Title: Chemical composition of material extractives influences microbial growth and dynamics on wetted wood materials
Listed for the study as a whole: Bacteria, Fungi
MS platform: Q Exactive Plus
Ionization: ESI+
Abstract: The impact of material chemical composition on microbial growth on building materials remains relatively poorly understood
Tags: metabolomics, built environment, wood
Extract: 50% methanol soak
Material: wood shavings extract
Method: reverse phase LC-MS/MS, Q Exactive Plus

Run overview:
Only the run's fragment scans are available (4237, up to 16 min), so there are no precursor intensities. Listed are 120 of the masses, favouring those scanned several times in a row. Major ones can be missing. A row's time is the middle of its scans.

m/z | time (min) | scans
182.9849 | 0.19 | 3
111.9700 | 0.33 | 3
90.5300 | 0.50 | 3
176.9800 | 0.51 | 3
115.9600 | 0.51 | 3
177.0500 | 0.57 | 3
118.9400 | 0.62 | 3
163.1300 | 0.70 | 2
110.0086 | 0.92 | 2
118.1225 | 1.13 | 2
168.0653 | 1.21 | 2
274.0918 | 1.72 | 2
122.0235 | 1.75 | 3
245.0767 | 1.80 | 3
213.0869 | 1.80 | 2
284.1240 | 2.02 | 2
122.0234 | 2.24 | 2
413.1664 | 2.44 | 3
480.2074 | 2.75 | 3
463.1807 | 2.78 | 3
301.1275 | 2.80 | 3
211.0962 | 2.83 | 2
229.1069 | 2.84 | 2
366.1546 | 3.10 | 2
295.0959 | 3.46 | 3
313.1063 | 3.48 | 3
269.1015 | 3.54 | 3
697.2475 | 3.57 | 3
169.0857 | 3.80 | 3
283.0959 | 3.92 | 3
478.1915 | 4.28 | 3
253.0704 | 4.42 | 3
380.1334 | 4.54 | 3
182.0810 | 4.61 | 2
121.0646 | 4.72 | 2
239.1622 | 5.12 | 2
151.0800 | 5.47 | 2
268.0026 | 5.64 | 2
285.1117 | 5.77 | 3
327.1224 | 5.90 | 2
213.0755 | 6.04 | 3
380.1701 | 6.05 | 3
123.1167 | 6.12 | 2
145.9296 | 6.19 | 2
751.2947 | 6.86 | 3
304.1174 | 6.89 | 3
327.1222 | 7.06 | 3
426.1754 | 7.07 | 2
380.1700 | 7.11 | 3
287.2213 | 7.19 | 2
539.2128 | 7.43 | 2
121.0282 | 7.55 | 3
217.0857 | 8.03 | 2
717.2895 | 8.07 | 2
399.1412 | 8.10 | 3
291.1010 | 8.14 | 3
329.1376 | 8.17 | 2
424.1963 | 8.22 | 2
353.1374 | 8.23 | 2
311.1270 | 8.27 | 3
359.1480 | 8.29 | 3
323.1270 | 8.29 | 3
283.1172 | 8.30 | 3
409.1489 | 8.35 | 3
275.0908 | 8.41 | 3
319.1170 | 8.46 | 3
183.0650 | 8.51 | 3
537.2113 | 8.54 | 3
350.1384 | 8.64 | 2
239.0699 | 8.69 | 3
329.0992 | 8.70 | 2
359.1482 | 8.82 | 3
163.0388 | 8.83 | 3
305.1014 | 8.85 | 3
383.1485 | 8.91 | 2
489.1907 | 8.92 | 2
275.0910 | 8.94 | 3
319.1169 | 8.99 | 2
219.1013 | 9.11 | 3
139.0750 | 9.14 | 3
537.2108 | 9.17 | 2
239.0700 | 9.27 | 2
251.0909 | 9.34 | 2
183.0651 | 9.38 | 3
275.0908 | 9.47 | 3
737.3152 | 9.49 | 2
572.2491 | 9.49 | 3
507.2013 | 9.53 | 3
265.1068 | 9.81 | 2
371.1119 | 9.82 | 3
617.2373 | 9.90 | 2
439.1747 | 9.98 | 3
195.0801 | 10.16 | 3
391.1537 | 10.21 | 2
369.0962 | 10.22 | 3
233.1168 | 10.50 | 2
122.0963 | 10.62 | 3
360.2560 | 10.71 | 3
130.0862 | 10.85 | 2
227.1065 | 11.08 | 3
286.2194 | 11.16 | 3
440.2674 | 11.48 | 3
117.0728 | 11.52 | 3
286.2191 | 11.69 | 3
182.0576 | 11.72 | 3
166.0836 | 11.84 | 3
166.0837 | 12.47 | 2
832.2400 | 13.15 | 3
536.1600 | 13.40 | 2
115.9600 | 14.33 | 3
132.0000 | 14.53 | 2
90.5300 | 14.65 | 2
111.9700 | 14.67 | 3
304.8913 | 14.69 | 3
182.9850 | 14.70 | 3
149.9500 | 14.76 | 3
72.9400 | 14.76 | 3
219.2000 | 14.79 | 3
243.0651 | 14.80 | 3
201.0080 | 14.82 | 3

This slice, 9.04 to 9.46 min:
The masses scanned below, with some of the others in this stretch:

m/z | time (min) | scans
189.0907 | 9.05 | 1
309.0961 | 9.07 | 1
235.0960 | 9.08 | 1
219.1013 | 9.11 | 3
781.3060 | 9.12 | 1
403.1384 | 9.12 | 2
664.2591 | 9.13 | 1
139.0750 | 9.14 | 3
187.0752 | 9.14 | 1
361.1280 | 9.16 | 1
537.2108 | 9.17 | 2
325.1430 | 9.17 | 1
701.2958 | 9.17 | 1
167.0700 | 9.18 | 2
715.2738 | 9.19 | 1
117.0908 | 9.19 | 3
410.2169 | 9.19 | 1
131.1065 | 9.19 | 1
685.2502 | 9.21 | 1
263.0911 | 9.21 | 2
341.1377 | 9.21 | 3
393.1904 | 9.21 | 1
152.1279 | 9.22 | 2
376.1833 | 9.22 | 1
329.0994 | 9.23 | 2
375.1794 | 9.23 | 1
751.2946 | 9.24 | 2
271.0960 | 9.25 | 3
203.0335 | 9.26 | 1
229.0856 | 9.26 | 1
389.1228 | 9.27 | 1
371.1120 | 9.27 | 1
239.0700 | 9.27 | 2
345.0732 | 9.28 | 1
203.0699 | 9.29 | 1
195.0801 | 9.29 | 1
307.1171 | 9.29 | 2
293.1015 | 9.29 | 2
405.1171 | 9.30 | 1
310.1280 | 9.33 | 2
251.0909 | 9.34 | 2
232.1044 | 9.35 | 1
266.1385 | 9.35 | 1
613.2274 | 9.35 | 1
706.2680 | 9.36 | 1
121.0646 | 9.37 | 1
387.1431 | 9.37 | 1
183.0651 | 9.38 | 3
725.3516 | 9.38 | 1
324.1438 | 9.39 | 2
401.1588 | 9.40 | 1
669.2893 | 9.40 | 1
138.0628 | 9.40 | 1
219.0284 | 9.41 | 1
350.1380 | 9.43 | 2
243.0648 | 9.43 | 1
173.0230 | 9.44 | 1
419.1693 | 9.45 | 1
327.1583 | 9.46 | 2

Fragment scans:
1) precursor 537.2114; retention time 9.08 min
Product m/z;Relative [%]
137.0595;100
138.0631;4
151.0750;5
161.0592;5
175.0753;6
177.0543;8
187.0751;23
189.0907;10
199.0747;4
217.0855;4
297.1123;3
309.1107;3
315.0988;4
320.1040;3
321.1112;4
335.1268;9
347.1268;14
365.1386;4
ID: Likely formula C30H32O9 ([M+H]+, ion C30H33O9+). Class: 2-arylbenzofuran flavonoids.
Peak formulas, by exact mass:
365.1386: C22H21O5+
347.1268: C22H19O4+
335.1268: C21H19O4+
321.1112: C20H17O4+
315.0988: C21H15O3+
217.0855: C13H13O3+
189.0907: C12H13O2+
187.0751: C12H11O2+
177.0543: C10H9O3+
175.0753: C11H11O2+
161.0592: C10H9O2+
151.0750: C9H11O2+
137.0595: C8H9O2+

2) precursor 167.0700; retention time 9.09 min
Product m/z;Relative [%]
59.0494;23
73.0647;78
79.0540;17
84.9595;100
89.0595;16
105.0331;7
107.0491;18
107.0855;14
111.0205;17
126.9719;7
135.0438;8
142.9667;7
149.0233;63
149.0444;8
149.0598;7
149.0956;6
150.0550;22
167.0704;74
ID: Likely formula C9H10O3 ([M+H]+, ion C9H11O3+).

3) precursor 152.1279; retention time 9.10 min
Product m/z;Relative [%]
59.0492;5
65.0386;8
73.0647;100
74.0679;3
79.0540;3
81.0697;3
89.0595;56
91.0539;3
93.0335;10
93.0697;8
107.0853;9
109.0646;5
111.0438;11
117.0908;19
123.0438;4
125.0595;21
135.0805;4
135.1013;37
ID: [M+NH4]+ of C6H14O3; best candidate, uncertain: 2-(2-Ethoxyethoxy)ethanol, CCOCCOCCO.
Structure candidates for C6H14O3 [M+NH4]+, most likely first:
2-(2-Ethoxyethoxy)ethanol, CCOCCOCCO (0.50)
something else (0.50)
Peak formulas, by exact mass:
135.1013: C6H15O3+
117.0908: C6H13O2+
89.0595: C4H9O2+
73.0647: C4H9O+
65.0386: C5H5+
59.0492: C3H7O+

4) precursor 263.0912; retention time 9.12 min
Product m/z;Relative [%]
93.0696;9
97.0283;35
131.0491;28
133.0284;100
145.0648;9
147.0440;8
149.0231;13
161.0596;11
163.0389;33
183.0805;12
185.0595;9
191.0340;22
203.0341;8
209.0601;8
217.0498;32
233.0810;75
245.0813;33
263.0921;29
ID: The ion is C14H15O5+.
Peak formulas, by exact mass:
263.0921: precursor
245.0813: C14H13O4+
233.0810: C13H13O4+
217.0498: C12H9O4+
209.0601: C14H9O2+
203.0341: C11H7O4+
191.0340: C10H7O4+
185.0595: C12H9O2+
183.0805: C13H11O+
163.0389: C9H7O3+
161.0596: C10H9O2+
149.0231: C8H5O3+
147.0440: C9H7O2+
145.0648: C10H9O+
133.0284: C8H5O2+
131.0491: C9H7O+
97.0283: C5H5O2+
93.0696: C7H9+

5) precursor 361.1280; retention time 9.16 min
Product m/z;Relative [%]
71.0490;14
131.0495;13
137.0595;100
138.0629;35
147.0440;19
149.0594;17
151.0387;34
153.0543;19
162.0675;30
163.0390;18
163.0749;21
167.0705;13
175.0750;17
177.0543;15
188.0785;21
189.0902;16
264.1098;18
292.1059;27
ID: Likely formula C19H20O7 ([M+H]+, ion C19H21O7+).
Peak formulas, by exact mass:
189.0902: C12H13O2+
177.0543: C10H9O3+
175.0750: C11H11O2+
167.0705: C9H11O3+
163.0749: C10H11O2+
163.0390: C9H7O3+
153.0543: C8H9O3+
151.0387: C8H7O3+
149.0594: C9H9O2+
147.0440: C9H7O2+
137.0595: C8H9O2+
131.0495: C9H7O+
71.0490: C4H7O+

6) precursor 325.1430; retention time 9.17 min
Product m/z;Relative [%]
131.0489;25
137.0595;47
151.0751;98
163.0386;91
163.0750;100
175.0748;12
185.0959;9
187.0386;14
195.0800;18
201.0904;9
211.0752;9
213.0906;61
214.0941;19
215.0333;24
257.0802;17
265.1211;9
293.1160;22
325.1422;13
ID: Tentative composition C20H21O4+.
Peak formulas, by exact mass:
325.1422: precursor
293.1160: C19H17O3+
265.1211: C18H17O2+
257.0802: C15H13O4+
215.0333: C12H7O4+
213.0906: C14H13O2+
211.0752: C14H11O2+
201.0904: C13H13O2+
195.0800: C14H11O+
187.0386: C11H7O3+
185.0959: C13H13O+
175.0748: C11H11O2+
163.0750: C10H11O2+
163.0386: C9H7O3+
151.0751: C9H11O2+
137.0595: C8H9O2+
131.0489: C9H7O+

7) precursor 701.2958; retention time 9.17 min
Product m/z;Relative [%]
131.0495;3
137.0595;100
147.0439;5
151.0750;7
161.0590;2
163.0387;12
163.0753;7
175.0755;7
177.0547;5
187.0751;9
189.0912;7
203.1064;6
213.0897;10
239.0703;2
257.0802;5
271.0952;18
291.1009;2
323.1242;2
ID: Tentative formulas, best first: C40H45O11+ 0.14. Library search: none.

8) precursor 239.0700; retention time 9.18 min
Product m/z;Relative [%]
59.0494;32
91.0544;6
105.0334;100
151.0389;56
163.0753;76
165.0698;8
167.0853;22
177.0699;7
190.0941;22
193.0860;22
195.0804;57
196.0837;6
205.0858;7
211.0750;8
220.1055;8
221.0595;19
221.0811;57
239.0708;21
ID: Likely formula C15H10O3 ([M+H]+, ion C15H11O3+).
Peak formulas, by exact mass:
239.0708: precursor
221.0595: C15H9O2+
211.0750: C14H11O2+
195.0804: C14H11O+
177.0699: C14H9+
167.0853: C13H11+
165.0698: C13H9+
151.0389: C8H7O3+
105.0334: C7H5O+
91.0544: C7H7+

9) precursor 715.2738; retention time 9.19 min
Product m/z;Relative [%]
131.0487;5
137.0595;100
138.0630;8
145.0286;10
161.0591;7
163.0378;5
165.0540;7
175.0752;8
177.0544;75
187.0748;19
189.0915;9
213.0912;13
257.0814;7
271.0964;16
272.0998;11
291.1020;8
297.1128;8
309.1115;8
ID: Tentative composition C40H43O12+.
Structure candidates for C40H42O12 [M+H]+, most likely first:
COc1cc(C=CC(=O)OCC(Cc2ccc(O)c(OC)c2)C(COC(=O)C=Cc2ccc(O)c(OC)c2)Cc2ccc(O)c(OC)c2)ccc1O (0.38)
COc1ccc(C=CC(=O)OCC(Cc2ccc(O)c(OC)c2)C(COC(=O)C=Cc2ccc(O)c(OC)c2)Cc2ccc(O)c(OC)c2)cc1O (0.07)
something else (0.55)
Peak formulas, by exact mass:
309.1115: C19H17O4+
297.1128: C18H17O4+
291.1020: C19H15O3+
271.0964: C16H15O4+
257.0814: C15H13O4+
213.0912: C14H13O2+
189.0915: C12H13O2+
187.0748: C12H11O2+
177.0544: C10H9O3+
175.0752: C11H11O2+
165.0540: C9H9O3+
163.0378: C9H7O3+
161.0591: C10H9O2+
145.0286: C9H5O2+
137.0595: C8H9O2+
131.0487: C9H7O+

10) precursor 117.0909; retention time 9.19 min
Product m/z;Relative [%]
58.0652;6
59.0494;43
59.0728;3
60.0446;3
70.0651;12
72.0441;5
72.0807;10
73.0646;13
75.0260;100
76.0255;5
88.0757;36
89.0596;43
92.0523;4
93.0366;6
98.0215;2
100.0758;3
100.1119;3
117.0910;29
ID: Neutral losses: C2H4 to 89.0596. Small ions: 89.0596 C4H9O2+, 88.0757 C4H10NO+, 72.0807 C4H10N+, 70.0651 C4H8N+, 59.0494 C3H7O+, 58.0652 C3H8N+. Often a marker: 89.0596 (polyethylene glycol unit); isomers are possible. No confident formula. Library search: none.

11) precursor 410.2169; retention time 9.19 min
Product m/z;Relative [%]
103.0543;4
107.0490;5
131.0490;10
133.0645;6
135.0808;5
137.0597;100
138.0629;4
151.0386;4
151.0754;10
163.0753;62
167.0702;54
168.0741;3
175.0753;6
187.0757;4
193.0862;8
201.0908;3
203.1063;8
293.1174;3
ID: Likely formula C21H28O7 ([M+NH4]+, ion C21H32NO7+).
Structure candidates for C21H28O7 [M+NH4]+, most likely first:
COc1cc(CC(CO)C(CO)Cc2cc(OC)c(O)c(OC)c2)ccc1O (0.43)
something else (0.57)
Peak formulas, by exact mass:
203.1063: C13H15O2+
193.0862: C11H13O3+
175.0753: C11H11O2+
167.0702: C9H11O3+
163.0753: C10H11O2+
151.0754: C9H11O2+
137.0597: C8H9O2+
135.0808: C9H11O+
133.0645: C9H9O+
131.0490: C9H7O+
107.0490: C7H7O+

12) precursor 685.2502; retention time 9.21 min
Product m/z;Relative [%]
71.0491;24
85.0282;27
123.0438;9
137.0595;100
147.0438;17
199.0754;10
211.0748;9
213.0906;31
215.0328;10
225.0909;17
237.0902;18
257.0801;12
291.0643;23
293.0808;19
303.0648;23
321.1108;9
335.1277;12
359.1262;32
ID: Small ions: 85.0282 C4H5O2+. Tentative formulas, best first: C35H41O14+ 0.11. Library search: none.

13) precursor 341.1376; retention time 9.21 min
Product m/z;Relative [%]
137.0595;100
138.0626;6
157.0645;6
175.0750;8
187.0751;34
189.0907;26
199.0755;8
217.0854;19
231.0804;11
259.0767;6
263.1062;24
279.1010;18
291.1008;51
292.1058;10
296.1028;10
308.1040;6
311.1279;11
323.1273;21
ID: The ion is C20H21O5+.
Peak formulas, by exact mass:
323.1273: C20H19O4+
311.1279: C19H19O4+
291.1008: C19H15O3+
279.1010: C18H15O3+
263.1062: C18H15O2+
259.0767: C18H11O2+
231.0804: C17H11O+
217.0854: C13H13O3+
199.0755: C13H11O2+
189.0907: C12H13O2+
187.0751: C12H11O2+
175.0750: C11H11O2+
157.0645: C11H9O+
137.0595: C8H9O2+

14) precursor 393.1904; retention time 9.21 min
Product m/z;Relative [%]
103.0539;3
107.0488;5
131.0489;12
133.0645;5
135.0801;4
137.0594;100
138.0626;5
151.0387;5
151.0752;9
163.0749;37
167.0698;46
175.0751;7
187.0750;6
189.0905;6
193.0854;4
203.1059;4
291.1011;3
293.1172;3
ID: Comes out with scan 11, and the two masses fit one molecule, C21H28O7, as [M+NH4]+ there and [M+H]+ here. The ion is then C21H29O7+.
Structure candidates for C21H28O7 [M+H]+, most likely first:
COc1cc(CC(CO)C(CO)Cc2cc(OC)c(O)c(OC)c2)ccc1O (0.44)
something else (0.56)
Peak formulas, by exact mass:
203.1059: C13H15O2+
193.0854: C11H13O3+
189.0905: C12H13O2+
187.0750: C12H11O2+
175.0751: C11H11O2+
167.0698: C9H11O3+
163.0749: C10H11O2+
151.0752: C9H11O2+
151.0387: C8H7O3+
137.0594: C8H9O2+
135.0801: C9H11O+
133.0645: C9H9O+
131.0489: C9H7O+
107.0488: C7H7O+

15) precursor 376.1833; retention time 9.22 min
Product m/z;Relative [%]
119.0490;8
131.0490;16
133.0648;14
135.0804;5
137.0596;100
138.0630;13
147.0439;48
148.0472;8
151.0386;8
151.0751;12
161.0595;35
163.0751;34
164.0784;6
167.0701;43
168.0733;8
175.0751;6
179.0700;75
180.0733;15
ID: The ion is C21H27O6+. The selected precursor is its M+1 isotope peak.

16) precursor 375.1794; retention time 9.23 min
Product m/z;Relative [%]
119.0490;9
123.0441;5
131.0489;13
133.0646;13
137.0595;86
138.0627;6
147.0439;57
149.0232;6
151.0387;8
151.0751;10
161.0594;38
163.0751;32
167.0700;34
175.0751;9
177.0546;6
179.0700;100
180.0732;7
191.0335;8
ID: The ion is C21H27O6+.
Peak formulas, by exact mass:
191.0335: C10H7O4+
179.0700: C10H11O3+
177.0546: C10H9O3+
175.0751: C11H11O2+
167.0700: C9H11O3+
163.0751: C10H11O2+
161.0594: C10H9O2+
151.0751: C9H11O2+
151.0387: C8H7O3+
149.0232: C8H5O3+
147.0439: C9H7O2+
137.0595: C8H9O2+
133.0646: C9H9O+
131.0489: C9H7O+
123.0441: C7H7O2+
119.0490: C8H7O+

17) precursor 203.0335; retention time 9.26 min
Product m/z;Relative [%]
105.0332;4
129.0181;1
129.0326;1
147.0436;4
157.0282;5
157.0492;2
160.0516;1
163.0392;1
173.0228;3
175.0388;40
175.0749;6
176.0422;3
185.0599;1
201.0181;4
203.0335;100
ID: Likely formula C11H6O4 ([M+H]+, ion C11H7O4+).
Structure candidates for C11H6O4 [M+H]+, most likely first:
4-hydroxy-5,8-dioxonaphthalene-1-carbaldehyde, O=Cc1ccc(O)c2c1C(=O)C=CC2=O (0.14)
Xanthotoxol, O=c1ccc2cc3ccoc3c(O)c2o1 (0.10)
4-hydroxyfuro[2,3-f][1]benzofuran-8-carbaldehyde, O=Cc1c2ccoc2c(O)c2ccoc12 (0.03)
something else (0.73)
Peak formulas, by exact mass:
203.0335: precursor
175.0388: C10H7O3+
147.0436: C9H7O2+
105.0332: C7H5O+

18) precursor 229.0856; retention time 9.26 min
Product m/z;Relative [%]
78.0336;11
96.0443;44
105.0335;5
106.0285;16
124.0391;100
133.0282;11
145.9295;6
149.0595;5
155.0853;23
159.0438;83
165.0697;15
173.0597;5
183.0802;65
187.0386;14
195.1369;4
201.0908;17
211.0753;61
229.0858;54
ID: The ion is C14H13O3+.
Structure candidates for C14H12O3 [M+H]+, most likely first:
2-methyl-3,4-dihydro-2H-benzo[h]chromene-5,6-dione, CC1CCC2=C(O1)c1ccccc1C(=O)C2=O (0.09)
3-methyl-3,4-dihydro-2H-benzo[h]chromene-5,6-dione, CC1COC2=C(C1)C(=O)C(=O)c1ccccc12 (0.08)
2,2-dimethyl-3H-benzo[f][1]benzofuran-4,9-dione, CC1(C)CC2=C(O1)C(=O)c1ccccc1C2=O (0.05)
2,2-dimethyl-3H-benzo[g][1]benzofuran-4,5-dione, CC1(C)CC2=C(O1)c1ccccc1C(=O)C2=O (0.04)
something else (0.74)
Peak formulas, by exact mass:
229.0858: precursor
211.0753: C14H11O2+
201.0908: C13H13O2+
187.0386: C11H7O3+
183.0802: C13H11O+
173.0597: C11H9O2+
165.0697: C13H9+
159.0438: C10H7O2+
155.0853: C12H11+
149.0595: C9H9O2+
133.0282: C8H5O2+
105.0335: C7H5O+

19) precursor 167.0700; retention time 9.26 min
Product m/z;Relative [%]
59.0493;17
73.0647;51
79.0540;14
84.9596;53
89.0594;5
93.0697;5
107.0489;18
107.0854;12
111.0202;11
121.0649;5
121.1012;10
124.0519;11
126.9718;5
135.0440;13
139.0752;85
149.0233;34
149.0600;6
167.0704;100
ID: Likely formula C9H10O3 ([M+H]+, ion C9H11O3+).
Structure candidates for C9H10O3 [M+H]+, most likely first:
COC(C(=O)O)c1ccccc1 (0.08)
Mandelic Acid, Methyl Ester, COC(=O)C(O)c1ccccc1 (0.06)
something else (0.86)
Peak formulas, by exact mass:
167.0704: precursor
149.0600: C9H9O2+
139.0752: C8H11O2+
135.0440: C8H7O2+
121.0649: C8H9O+
107.0489: C7H7O+
93.0697: C7H9+
79.0540: C6H7+
59.0493: C3H7O+

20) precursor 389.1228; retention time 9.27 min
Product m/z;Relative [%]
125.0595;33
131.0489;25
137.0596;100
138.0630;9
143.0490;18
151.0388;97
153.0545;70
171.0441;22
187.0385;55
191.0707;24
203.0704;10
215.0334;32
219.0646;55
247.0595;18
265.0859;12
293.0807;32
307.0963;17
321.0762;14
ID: Tentative composition C20H21O8+.
Peak formulas, by exact mass:
321.0762: C19H13O5+
307.0963: C19H15O4+
293.0807: C18H13O4+
265.0859: C17H13O3+
247.0595: C13H11O5+
219.0646: C12H11O4+
215.0334: C12H7O4+
203.0704: C12H11O3+
191.0707: C11H11O3+
187.0385: C11H7O3+
171.0441: C11H7O2+
153.0545: C8H9O3+
151.0388: C8H7O3+
143.0490: C10H7O+
137.0596: C8H9O2+
131.0489: C9H7O+
125.0595: C7H9O2+

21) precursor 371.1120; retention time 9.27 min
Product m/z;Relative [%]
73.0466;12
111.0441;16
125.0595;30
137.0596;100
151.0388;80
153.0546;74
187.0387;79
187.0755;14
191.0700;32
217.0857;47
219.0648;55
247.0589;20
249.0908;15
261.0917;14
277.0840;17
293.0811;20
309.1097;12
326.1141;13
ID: Tentative composition C20H19O7+.
Peak formulas, by exact mass:
309.1097: C19H17O4+
293.0811: C18H13O4+
277.0840: C18H13O3+
261.0917: C18H13O2+
249.0908: C17H13O2+
247.0589: C13H11O5+
219.0648: C12H11O4+
217.0857: C13H13O3+
191.0700: C11H11O3+
187.0755: C12H11O2+
187.0387: C11H7O3+
153.0546: C8H9O3+
151.0388: C8H7O3+
137.0596: C8H9O2+
125.0595: C7H9O2+
111.0441: C6H7O2+

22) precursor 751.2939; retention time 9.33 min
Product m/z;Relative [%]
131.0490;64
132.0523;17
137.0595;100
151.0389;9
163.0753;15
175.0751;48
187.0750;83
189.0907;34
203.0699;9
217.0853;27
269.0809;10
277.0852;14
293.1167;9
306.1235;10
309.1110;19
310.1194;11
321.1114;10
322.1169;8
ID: Tentative composition C40H47O14+.
Peak formulas, by exact mass:
321.1114: C20H17O4+
309.1110: C19H17O4+
293.1167: C19H17O3+
277.0852: C18H13O3+
269.0809: C16H13O4+
217.0853: C13H13O3+
203.0699: C12H11O3+
189.0907: C12H13O2+
187.0750: C12H11O2+
175.0751: C11H11O2+
163.0753: C10H11O2+
151.0389: C8H7O3+
137.0595: C8H9O2+
131.0490: C9H7O+

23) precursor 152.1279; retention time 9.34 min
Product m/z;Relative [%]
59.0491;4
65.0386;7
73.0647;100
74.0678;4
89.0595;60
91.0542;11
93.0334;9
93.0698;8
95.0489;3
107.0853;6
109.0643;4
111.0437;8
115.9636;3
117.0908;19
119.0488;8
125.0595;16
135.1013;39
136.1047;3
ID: [M+NH4]+ of C6H14O3; best candidate, uncertain: 2-(2-Ethoxyethoxy)ethanol, CCOCCOCCO.
Structure candidates for C6H14O3 [M+NH4]+, most likely first:
2-(2-Ethoxyethoxy)ethanol, CCOCCOCCO (0.50)
something else (0.50)
Peak formulas, by exact mass:
135.1013: C6H15O3+
117.0908: C6H13O2+
89.0595: C4H9O2+
73.0647: C4H9O+
65.0386: C5H5+

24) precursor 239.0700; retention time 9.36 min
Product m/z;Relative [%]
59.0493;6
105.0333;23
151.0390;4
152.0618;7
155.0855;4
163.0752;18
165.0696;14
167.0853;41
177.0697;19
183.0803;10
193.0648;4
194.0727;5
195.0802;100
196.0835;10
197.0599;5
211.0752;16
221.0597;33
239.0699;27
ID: Likely formula C15H10O3 ([M+H]+, ion C15H11O3+).
Peak formulas, by exact mass:
239.0699: precursor
221.0597: C15H9O2+
211.0752: C14H11O2+
197.0599: C13H9O2+
195.0802: C14H11O+
193.0648: C14H9O+
183.0803: C13H11O+
177.0697: C14H9+
167.0853: C13H11+
165.0696: C13H9+
155.0855: C12H11+
105.0333: C7H5O+

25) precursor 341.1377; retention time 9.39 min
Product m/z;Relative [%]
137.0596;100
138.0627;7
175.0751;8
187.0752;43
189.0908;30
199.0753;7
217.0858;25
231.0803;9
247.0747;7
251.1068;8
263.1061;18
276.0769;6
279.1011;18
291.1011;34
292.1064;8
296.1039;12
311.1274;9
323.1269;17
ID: The ion is C20H21O5+.
Peak formulas, by exact mass:
323.1269: C20H19O4+
311.1274: C19H19O4+
291.1011: C19H15O3+
279.1011: C18H15O3+
263.1061: C18H15O2+
251.1068: C17H15O2+
247.0747: C17H11O2+
231.0803: C17H11O+
217.0858: C13H13O3+
199.0753: C13H11O2+
189.0908: C12H13O2+
187.0752: C12H11O2+
175.0751: C11H11O2+
137.0596: C8H9O2+

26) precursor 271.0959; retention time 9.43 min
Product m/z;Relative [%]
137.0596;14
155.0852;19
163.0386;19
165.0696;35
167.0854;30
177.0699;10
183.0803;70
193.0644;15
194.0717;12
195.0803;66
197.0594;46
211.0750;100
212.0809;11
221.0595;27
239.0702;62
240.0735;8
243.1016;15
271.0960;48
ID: The ion is C16H15O4+.
Peak formulas, by exact mass:
271.0960: precursor
243.1016: C15H15O3+
239.0702: C15H11O3+
221.0595: C15H9O2+
211.0750: C14H11O2+
197.0594: C13H9O2+
195.0803: C14H11O+
193.0644: C14H9O+
183.0803: C13H11O+
177.0699: C14H9+
167.0854: C13H11+
165.0696: C13H9+
163.0386: C9H7O3+
155.0852: C12H11+
137.0596: C8H9O2+

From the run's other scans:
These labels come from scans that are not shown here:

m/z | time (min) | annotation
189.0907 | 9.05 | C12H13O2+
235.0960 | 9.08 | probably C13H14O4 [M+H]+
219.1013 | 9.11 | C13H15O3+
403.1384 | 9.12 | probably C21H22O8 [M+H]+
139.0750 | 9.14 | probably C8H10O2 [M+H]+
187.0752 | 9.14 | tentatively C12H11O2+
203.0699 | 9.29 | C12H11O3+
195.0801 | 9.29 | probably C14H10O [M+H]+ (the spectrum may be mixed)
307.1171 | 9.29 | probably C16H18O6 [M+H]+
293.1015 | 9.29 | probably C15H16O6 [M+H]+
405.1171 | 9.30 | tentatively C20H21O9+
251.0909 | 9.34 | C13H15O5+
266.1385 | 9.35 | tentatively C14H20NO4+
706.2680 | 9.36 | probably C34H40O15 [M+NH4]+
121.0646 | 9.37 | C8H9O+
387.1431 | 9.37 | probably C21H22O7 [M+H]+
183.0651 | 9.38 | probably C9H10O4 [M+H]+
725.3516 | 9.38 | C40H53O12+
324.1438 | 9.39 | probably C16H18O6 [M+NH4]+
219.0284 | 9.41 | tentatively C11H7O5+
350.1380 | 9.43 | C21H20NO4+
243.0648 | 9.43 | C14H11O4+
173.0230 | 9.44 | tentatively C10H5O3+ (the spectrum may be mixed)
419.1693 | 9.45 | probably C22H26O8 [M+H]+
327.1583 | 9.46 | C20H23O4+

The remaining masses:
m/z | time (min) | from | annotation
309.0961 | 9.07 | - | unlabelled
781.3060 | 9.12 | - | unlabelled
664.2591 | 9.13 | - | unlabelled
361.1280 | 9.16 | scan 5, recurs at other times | probably C19H20O7 [M+H]+ (perhaps background, or a peak's tail)
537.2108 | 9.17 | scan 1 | probably C30H32O9 [M+H]+
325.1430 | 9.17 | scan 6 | tentatively C20H21O4+
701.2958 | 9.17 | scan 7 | unlabelled
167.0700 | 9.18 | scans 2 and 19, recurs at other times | probably C9H10O3 [M+H]+ (perhaps background, or a peak's tail)
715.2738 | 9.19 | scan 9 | tentatively C40H43O12+
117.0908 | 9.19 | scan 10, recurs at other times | unlabelled (perhaps background, or a peak's tail)
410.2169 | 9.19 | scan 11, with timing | probably [M+NH4]+ of the molecule that gives 393.1904 (C21H28O7)
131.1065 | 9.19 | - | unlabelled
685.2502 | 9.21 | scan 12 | unlabelled
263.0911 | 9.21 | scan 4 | C14H15O5+
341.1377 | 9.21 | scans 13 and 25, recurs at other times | C20H21O5+ (perhaps background, or a peak's tail)
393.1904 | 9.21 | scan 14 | probably C21H28O7 [M+H]+
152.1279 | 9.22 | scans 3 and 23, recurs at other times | tentatively 2-(2-Ethoxyethoxy)ethanol, C6H14O3 [M+NH4]+, usually a lab contaminant (perhaps background, or a peak's tail)
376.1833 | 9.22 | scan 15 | perhaps an isotope peak of C21H27O6+
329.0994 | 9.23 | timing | probably [M+Na]+ of the molecule that gives 307.1171 (C16H18O6)
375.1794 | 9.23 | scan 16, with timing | probably [M+H-H2O]+ of the molecule that gives 393.1904 (C21H28O7)
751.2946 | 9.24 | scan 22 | tentatively C40H47O14+
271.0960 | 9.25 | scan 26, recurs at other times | C16H15O4+ (perhaps background, or a peak's tail)
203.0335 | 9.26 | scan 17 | probably C11H6O4 [M+H]+
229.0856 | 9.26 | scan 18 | C14H13O3+
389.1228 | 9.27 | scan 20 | tentatively C20H21O8+
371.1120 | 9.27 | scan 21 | tentatively C20H19O7+
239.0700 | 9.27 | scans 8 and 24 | probably C15H10O3 [M+H]+
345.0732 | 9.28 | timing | probably [M+K]+ of the molecule that gives 307.1171 (C16H18O6)
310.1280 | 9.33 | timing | probably [M+NH4]+ of the molecule that gives 293.1015 (C15H16O6)
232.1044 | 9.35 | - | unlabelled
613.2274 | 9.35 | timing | probably [2M+H]+ of the molecule that gives 307.1171 (C16H18O6)
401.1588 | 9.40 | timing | probably [M+H-H2O]+ of the molecule that gives 419.1693 (C22H26O8)
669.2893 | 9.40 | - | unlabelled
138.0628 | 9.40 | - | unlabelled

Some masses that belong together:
- At 9.21 min, 3 masses probably come from one molecule, C21H28O7: 393.1904 [M+H]+, 410.2169 [M+NH4]+ and 375.1794 [M+H-H2O]+.
- At 9.29 min, 4 masses probably come from one molecule, C16H18O6: 307.1171 [M+H]+, 329.0994 [M+Na]+, 345.0732 [M+K]+ and 613.2274 [2M+H]+.
- At 9.29 min, 2 masses probably come from one molecule, C15H16O6: 293.1015 [M+H]+ and 310.1280 [M+NH4]+.
- At 9.45 min, 2 masses probably come from one molecule, C22H26O8: 419.1693 [M+H]+ and 401.1588 [M+H-H2O]+.